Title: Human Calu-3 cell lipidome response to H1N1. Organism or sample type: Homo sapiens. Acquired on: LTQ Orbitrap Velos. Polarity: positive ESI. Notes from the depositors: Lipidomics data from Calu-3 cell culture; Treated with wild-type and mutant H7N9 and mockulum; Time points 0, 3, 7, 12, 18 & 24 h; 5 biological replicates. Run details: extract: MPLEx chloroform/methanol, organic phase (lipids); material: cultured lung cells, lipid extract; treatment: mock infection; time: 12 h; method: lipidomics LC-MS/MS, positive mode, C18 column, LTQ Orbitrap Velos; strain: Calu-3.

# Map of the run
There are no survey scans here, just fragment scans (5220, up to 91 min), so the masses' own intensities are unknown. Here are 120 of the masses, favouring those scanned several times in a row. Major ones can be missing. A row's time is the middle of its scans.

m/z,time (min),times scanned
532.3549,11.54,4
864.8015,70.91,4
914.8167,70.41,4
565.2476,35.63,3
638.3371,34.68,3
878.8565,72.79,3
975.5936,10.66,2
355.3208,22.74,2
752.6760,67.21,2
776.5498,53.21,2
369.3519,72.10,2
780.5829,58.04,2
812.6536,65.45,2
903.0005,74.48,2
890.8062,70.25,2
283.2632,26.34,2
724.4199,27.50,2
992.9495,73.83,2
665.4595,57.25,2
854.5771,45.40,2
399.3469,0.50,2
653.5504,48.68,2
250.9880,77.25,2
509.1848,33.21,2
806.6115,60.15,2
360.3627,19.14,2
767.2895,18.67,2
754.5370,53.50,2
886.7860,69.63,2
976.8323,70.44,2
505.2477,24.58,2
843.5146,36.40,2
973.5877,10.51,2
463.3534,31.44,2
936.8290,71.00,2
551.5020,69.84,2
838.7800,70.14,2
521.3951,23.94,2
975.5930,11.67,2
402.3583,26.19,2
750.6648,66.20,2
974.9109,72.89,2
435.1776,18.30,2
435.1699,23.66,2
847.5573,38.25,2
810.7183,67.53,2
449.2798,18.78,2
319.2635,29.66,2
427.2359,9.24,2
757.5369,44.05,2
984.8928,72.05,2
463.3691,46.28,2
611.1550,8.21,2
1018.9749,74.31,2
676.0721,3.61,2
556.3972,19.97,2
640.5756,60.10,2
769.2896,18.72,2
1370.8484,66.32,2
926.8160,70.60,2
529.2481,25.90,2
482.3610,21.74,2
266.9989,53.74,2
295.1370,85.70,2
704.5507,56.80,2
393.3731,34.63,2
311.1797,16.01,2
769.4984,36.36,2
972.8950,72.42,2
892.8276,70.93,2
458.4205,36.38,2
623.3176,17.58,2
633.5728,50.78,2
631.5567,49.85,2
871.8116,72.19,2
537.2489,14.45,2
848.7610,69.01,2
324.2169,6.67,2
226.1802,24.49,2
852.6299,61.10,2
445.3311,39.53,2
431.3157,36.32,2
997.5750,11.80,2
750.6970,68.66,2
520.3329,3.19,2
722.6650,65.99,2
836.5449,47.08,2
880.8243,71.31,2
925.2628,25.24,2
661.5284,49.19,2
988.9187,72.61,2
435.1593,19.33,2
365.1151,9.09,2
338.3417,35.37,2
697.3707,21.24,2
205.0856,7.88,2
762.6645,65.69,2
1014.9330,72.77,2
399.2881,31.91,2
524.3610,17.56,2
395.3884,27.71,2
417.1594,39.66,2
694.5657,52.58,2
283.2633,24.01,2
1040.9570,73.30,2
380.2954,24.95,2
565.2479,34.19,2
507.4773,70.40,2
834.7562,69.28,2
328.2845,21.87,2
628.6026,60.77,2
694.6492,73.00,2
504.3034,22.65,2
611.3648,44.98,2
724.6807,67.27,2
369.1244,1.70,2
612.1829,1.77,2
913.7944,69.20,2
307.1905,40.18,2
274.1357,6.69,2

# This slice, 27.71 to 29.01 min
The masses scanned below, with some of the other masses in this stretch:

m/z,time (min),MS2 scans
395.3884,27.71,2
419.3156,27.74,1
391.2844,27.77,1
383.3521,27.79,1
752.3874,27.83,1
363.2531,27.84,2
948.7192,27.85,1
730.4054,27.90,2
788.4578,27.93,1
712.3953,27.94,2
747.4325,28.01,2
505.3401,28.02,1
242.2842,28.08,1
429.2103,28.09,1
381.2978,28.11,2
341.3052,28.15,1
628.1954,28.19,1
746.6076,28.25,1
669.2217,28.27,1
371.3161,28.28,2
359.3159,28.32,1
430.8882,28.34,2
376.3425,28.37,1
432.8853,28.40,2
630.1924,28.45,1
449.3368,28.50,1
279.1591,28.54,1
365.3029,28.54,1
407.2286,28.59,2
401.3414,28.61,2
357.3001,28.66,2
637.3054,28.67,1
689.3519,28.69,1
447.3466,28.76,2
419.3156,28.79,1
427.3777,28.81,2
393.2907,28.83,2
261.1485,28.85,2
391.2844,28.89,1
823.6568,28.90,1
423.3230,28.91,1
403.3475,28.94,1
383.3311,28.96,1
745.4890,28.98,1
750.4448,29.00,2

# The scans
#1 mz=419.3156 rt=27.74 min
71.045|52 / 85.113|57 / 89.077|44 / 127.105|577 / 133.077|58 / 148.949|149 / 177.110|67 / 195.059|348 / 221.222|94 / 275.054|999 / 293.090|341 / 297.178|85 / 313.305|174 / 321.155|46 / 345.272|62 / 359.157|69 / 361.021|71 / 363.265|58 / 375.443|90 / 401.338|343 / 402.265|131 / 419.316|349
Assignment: Tentative composition C26H43O4+. A better scan would help confirm this. Some main peaks are unassigned, so the spectrum may be mixed.

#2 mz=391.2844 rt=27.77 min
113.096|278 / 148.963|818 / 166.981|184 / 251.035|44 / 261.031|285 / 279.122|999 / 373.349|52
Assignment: Tentative composition C24H39O4+. Some main peaks are unassigned, so the spectrum may be mixed.

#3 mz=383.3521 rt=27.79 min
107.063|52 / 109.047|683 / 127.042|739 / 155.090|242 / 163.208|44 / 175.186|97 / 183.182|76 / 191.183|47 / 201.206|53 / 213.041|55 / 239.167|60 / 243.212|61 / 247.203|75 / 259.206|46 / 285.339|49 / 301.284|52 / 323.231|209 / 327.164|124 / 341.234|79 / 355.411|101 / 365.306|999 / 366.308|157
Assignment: Ion formula C24H47O3+; adduct and structure open. A better scan would help confirm this. Some main peaks are unassigned, so the spectrum may be mixed.

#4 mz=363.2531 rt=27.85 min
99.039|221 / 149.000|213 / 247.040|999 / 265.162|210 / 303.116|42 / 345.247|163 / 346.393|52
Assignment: Tentative composition C22H35O4+. Some main peaks are unassigned, so the spectrum may be mixed.

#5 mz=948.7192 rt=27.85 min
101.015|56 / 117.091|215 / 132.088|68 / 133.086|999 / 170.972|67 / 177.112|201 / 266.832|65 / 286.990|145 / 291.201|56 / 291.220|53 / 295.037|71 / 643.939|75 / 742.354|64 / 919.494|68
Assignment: C48H102NO16+; most likely C48H98O16 as [M+NH4]+. No structure assigned.
Annotated peaks:
  177.112 C8H17O4+
  133.086 C6H13O3+
  117.091 C6H13O2+

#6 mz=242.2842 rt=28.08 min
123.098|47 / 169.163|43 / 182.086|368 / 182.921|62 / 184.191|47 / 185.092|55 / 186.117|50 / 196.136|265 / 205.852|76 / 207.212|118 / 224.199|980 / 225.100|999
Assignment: Ion formula C16H36N+; adduct and structure open. Some main peaks are unassigned, so the spectrum may be mixed.

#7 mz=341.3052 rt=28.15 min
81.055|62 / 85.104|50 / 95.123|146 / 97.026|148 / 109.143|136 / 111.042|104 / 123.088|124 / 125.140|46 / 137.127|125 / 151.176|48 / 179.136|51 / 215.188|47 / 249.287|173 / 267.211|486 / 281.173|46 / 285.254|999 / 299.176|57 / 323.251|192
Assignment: Tentative composition C21H41O3+.

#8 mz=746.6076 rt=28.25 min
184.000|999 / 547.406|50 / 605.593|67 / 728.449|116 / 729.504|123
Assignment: Tentative composition C42H85NO7P+.
Annotated peaks:
  184.000 C3H7NO6P+

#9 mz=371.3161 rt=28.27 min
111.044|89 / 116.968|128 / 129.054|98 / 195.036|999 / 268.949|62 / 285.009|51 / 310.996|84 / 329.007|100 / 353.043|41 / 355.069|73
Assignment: Ion formula C22H43O4+; adduct and structure open. Some main peaks are unassigned, so the spectrum may be mixed.

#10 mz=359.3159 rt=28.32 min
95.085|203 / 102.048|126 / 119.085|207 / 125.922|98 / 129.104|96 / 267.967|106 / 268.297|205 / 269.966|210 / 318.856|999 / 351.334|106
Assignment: Ion formula C21H43O4+; adduct and structure open. A better scan would help confirm this.

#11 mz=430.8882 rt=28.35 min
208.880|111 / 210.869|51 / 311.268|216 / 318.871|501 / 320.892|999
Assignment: Likely inorganic or metal-containing ion. A better scan would help confirm this.

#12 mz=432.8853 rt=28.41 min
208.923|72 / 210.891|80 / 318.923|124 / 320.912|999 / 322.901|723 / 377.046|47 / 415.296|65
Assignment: Likely inorganic or metal-containing ion.

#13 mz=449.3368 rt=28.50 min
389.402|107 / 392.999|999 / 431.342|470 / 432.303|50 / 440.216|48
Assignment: Tentative composition C26H45N2O4+. A better scan would help confirm this. Some main peaks are unassigned, so the spectrum may be mixed.

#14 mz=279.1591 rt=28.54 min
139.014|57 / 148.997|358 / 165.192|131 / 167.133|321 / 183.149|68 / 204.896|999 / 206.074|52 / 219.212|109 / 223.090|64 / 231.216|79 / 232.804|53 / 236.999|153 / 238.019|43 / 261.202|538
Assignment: Ion formula C16H23O4+; adduct and structure open. A better scan would help confirm this. Some main peaks are unassigned, so the spectrum may be mixed.

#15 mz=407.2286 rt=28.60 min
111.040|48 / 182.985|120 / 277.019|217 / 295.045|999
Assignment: Ion formula C20H39O4S2+; adduct and structure open. A better scan would help confirm this. Some main peaks are unassigned, so the spectrum may be mixed.

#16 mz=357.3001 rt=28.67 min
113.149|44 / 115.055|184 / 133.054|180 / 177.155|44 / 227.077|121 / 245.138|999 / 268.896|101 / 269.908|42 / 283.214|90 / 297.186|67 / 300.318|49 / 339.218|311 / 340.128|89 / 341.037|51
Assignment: Tentative composition C21H41O4+. A better scan would help confirm this. Some main peaks are unassigned, so the spectrum may be mixed.

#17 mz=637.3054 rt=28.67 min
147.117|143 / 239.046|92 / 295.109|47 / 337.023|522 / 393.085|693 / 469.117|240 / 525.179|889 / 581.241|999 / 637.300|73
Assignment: Tentative composition C33H51O8P2+.
Annotated peaks:
  637.300 C33H51O8P2+ (precursor)
  581.241 C29H43O8P2+ loss of C4H8
  525.179 C25H35O8P2+
  469.117 C21H27O8P2+
  393.085 C15H23O8P2+
  337.023 C11H15O8P2+
  295.109 C15H20O4P+
  239.046 C11H12O4P+
  147.117 C11H15+
Ranked candidates for C33H50O8P2 [M+H]+:
  CC(C)(C)c1ccc(OP2(=O)OCC3(CO2)COP(=O)(Oc2ccc(C(C)(C)C)cc2C(C)(C)C)OC3)c(C(C)(C)C)c1: 28%
  not listed: 72%

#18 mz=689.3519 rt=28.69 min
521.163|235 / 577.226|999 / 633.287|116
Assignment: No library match. Ranked ion formulas (unconfirmed): C37H53O12+ 0.47; C30H58O15P+ 0.14. Mass differences fit C4H8 to 633.287.

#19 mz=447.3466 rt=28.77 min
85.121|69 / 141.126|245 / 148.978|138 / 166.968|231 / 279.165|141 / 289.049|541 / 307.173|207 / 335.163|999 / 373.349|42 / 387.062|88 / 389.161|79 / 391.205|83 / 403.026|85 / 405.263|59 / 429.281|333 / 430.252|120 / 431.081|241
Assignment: Tentative composition C28H47O4+. Some main peaks are unassigned, so the spectrum may be mixed.

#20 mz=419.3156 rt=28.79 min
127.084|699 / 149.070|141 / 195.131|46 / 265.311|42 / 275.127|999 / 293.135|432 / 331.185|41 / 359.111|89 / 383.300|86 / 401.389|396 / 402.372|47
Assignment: Ion formula C26H43O4+; adduct and structure open. A better scan would help confirm this. Some main peaks are unassigned, so the spectrum may be mixed.

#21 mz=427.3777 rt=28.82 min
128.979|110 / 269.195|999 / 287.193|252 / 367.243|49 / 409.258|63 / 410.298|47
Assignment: Ion formula C26H51O4+; adduct and structure open. A better scan would help confirm this. Some main peaks are unassigned, so the spectrum may be mixed.

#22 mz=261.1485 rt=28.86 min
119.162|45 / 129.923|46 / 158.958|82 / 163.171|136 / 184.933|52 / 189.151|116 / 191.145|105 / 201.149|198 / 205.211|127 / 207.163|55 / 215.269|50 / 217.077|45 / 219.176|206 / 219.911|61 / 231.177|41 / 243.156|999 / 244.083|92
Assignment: Tentative composition C16H21O3+. Another ion of the same compound would help confirm this. Some main peaks are unassigned, so the spectrum may be mixed.

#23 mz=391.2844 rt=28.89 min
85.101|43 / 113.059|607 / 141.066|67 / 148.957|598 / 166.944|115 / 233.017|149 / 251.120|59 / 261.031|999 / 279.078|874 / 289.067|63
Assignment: Tentative composition C24H39O4+. Some main peaks are unassigned, so the spectrum may be mixed.

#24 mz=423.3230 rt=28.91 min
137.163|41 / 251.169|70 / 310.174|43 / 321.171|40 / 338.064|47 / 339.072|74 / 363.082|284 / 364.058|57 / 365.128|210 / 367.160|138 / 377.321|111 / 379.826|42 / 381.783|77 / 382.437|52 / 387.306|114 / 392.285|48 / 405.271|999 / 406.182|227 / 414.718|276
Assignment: Tentative composition C27H44NaO2+. Another ion of the same compound would help confirm this.

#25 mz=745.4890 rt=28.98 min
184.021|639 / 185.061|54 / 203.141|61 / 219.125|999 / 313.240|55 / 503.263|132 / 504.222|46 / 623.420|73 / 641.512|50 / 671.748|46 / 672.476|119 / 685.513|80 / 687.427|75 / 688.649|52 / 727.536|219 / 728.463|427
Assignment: [M+NH4]+ of C44H61N3O6; a weak lead is CC(C)(C)c1cc(O)ccc1Cn1c(=O)n(Cc2cc(C(C)(C)C)c(O)c(C(C)(C)C)c2)c(=O)n(Cc2cc(C(C)(C)C)c(O)c(C(C)(C)C)c2)c1=O or something close to it. Another ion of the same compound would help confirm this.
Annotated peaks:
  728.463 C44H62N3O6+ loss of NH3
  672.476 C42H62N3O4+ loss of C2H3NO2
  623.420 C41H55N2O3+
  503.263 C29H35N4O4+
  219.125 C13H17NO2+•

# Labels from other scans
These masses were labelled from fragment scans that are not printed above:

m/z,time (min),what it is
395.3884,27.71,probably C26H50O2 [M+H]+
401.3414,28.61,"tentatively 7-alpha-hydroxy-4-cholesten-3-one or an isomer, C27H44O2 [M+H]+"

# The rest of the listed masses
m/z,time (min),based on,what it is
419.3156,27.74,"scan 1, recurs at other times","tentatively C26H43O4+ (the spectrum may be mixed) (perhaps background, or a peak's tail)"
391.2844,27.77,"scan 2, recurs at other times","tentatively C24H39O4+ (the spectrum may be mixed) (perhaps background, or a peak's tail)"
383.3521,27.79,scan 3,probably C24H47O3+ (the spectrum may be mixed)
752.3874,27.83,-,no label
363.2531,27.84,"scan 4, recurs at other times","tentatively C22H35O4+ (the spectrum may be mixed) (perhaps background, or a peak's tail)"
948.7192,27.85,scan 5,probably C48H98O16 [M+NH4]+
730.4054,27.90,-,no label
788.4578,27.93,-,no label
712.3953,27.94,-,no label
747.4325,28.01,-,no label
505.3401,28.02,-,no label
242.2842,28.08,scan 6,probably C16H36N+ (the spectrum may be mixed)
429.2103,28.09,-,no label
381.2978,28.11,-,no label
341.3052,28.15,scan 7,tentatively C21H41O3+
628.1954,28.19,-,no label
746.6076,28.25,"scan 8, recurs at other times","tentatively C42H85NO7P+ (perhaps background, or a peak's tail)"
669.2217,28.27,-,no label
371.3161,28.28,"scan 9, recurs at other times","probably C22H43O4+ (the spectrum may be mixed) (perhaps background, or a peak's tail)"
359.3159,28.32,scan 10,probably C21H43O4+
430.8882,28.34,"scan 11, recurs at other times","probably an inorganic or metal-containing ion (perhaps background, or a peak's tail)"
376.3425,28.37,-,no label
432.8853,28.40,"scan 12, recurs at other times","probably an inorganic or metal-containing ion (perhaps background, or a peak's tail)"
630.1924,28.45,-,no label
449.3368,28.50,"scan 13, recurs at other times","tentatively C26H45N2O4+ (the spectrum may be mixed) (perhaps background, or a peak's tail)"
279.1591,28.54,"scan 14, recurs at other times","probably C16H23O4+ (the spectrum may be mixed) (perhaps background, or a peak's tail)"
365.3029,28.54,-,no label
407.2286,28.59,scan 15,probably C20H39O4S2+ (the spectrum may be mixed)
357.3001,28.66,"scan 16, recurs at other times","tentatively C21H41O4+ (the spectrum may be mixed) (perhaps background, or a peak's tail)"
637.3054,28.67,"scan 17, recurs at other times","tentatively C33H51O8P2+ (perhaps background, or a peak's tail)"
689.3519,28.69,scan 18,no label
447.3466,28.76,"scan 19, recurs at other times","tentatively C28H47O4+ (the spectrum may be mixed) (perhaps background, or a peak's tail)"
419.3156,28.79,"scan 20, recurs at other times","probably C26H43O4+ (the spectrum may be mixed) (perhaps background, or a peak's tail)"
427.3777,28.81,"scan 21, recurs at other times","probably C26H51O4+ (the spectrum may be mixed) (perhaps background, or a peak's tail)"
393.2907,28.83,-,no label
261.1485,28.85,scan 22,tentatively C16H21O3+ (the spectrum may be mixed)
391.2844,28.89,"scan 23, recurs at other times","tentatively C24H39O4+ (the spectrum may be mixed) (perhaps background, or a peak's tail)"
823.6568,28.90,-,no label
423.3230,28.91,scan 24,tentatively C27H44NaO2+
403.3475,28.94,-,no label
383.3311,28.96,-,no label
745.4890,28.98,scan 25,"tentatively CC(C)(C)c1cc(O)ccc1Cn1c(=O)n(Cc2cc(C(C)(C)C)c(O)c(C(C)(C)C)c2)c(=O)n(Cc2cc(C(C)(C)C)c(O)c(C(C)(C)C)c2)c1=O or an isomer, C44H61N3O6 [M+NH4]+, usually a lab contaminant"
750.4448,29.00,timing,"probably [M+Na]+ of the molecule that gives 745.4890 (C44H61N3O6), usually a lab contaminant"

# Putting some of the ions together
- At 28.98 min, 2 masses probably come from one molecule, tentatively CC(C)(C)c1cc(O)ccc1Cn1c(=O)n(Cc2cc(C(C)(C)C)c(O)c(C(C)(C)C)c2)c(=O)n(Cc2cc(C(C)(C)C)c(O)c(C(C)(C)C)c2)c1=O or an isomer (C44H61N3O6), usually a lab contaminant: 745.4890 [M+NH4]+ and 750.4448 [M+Na]+.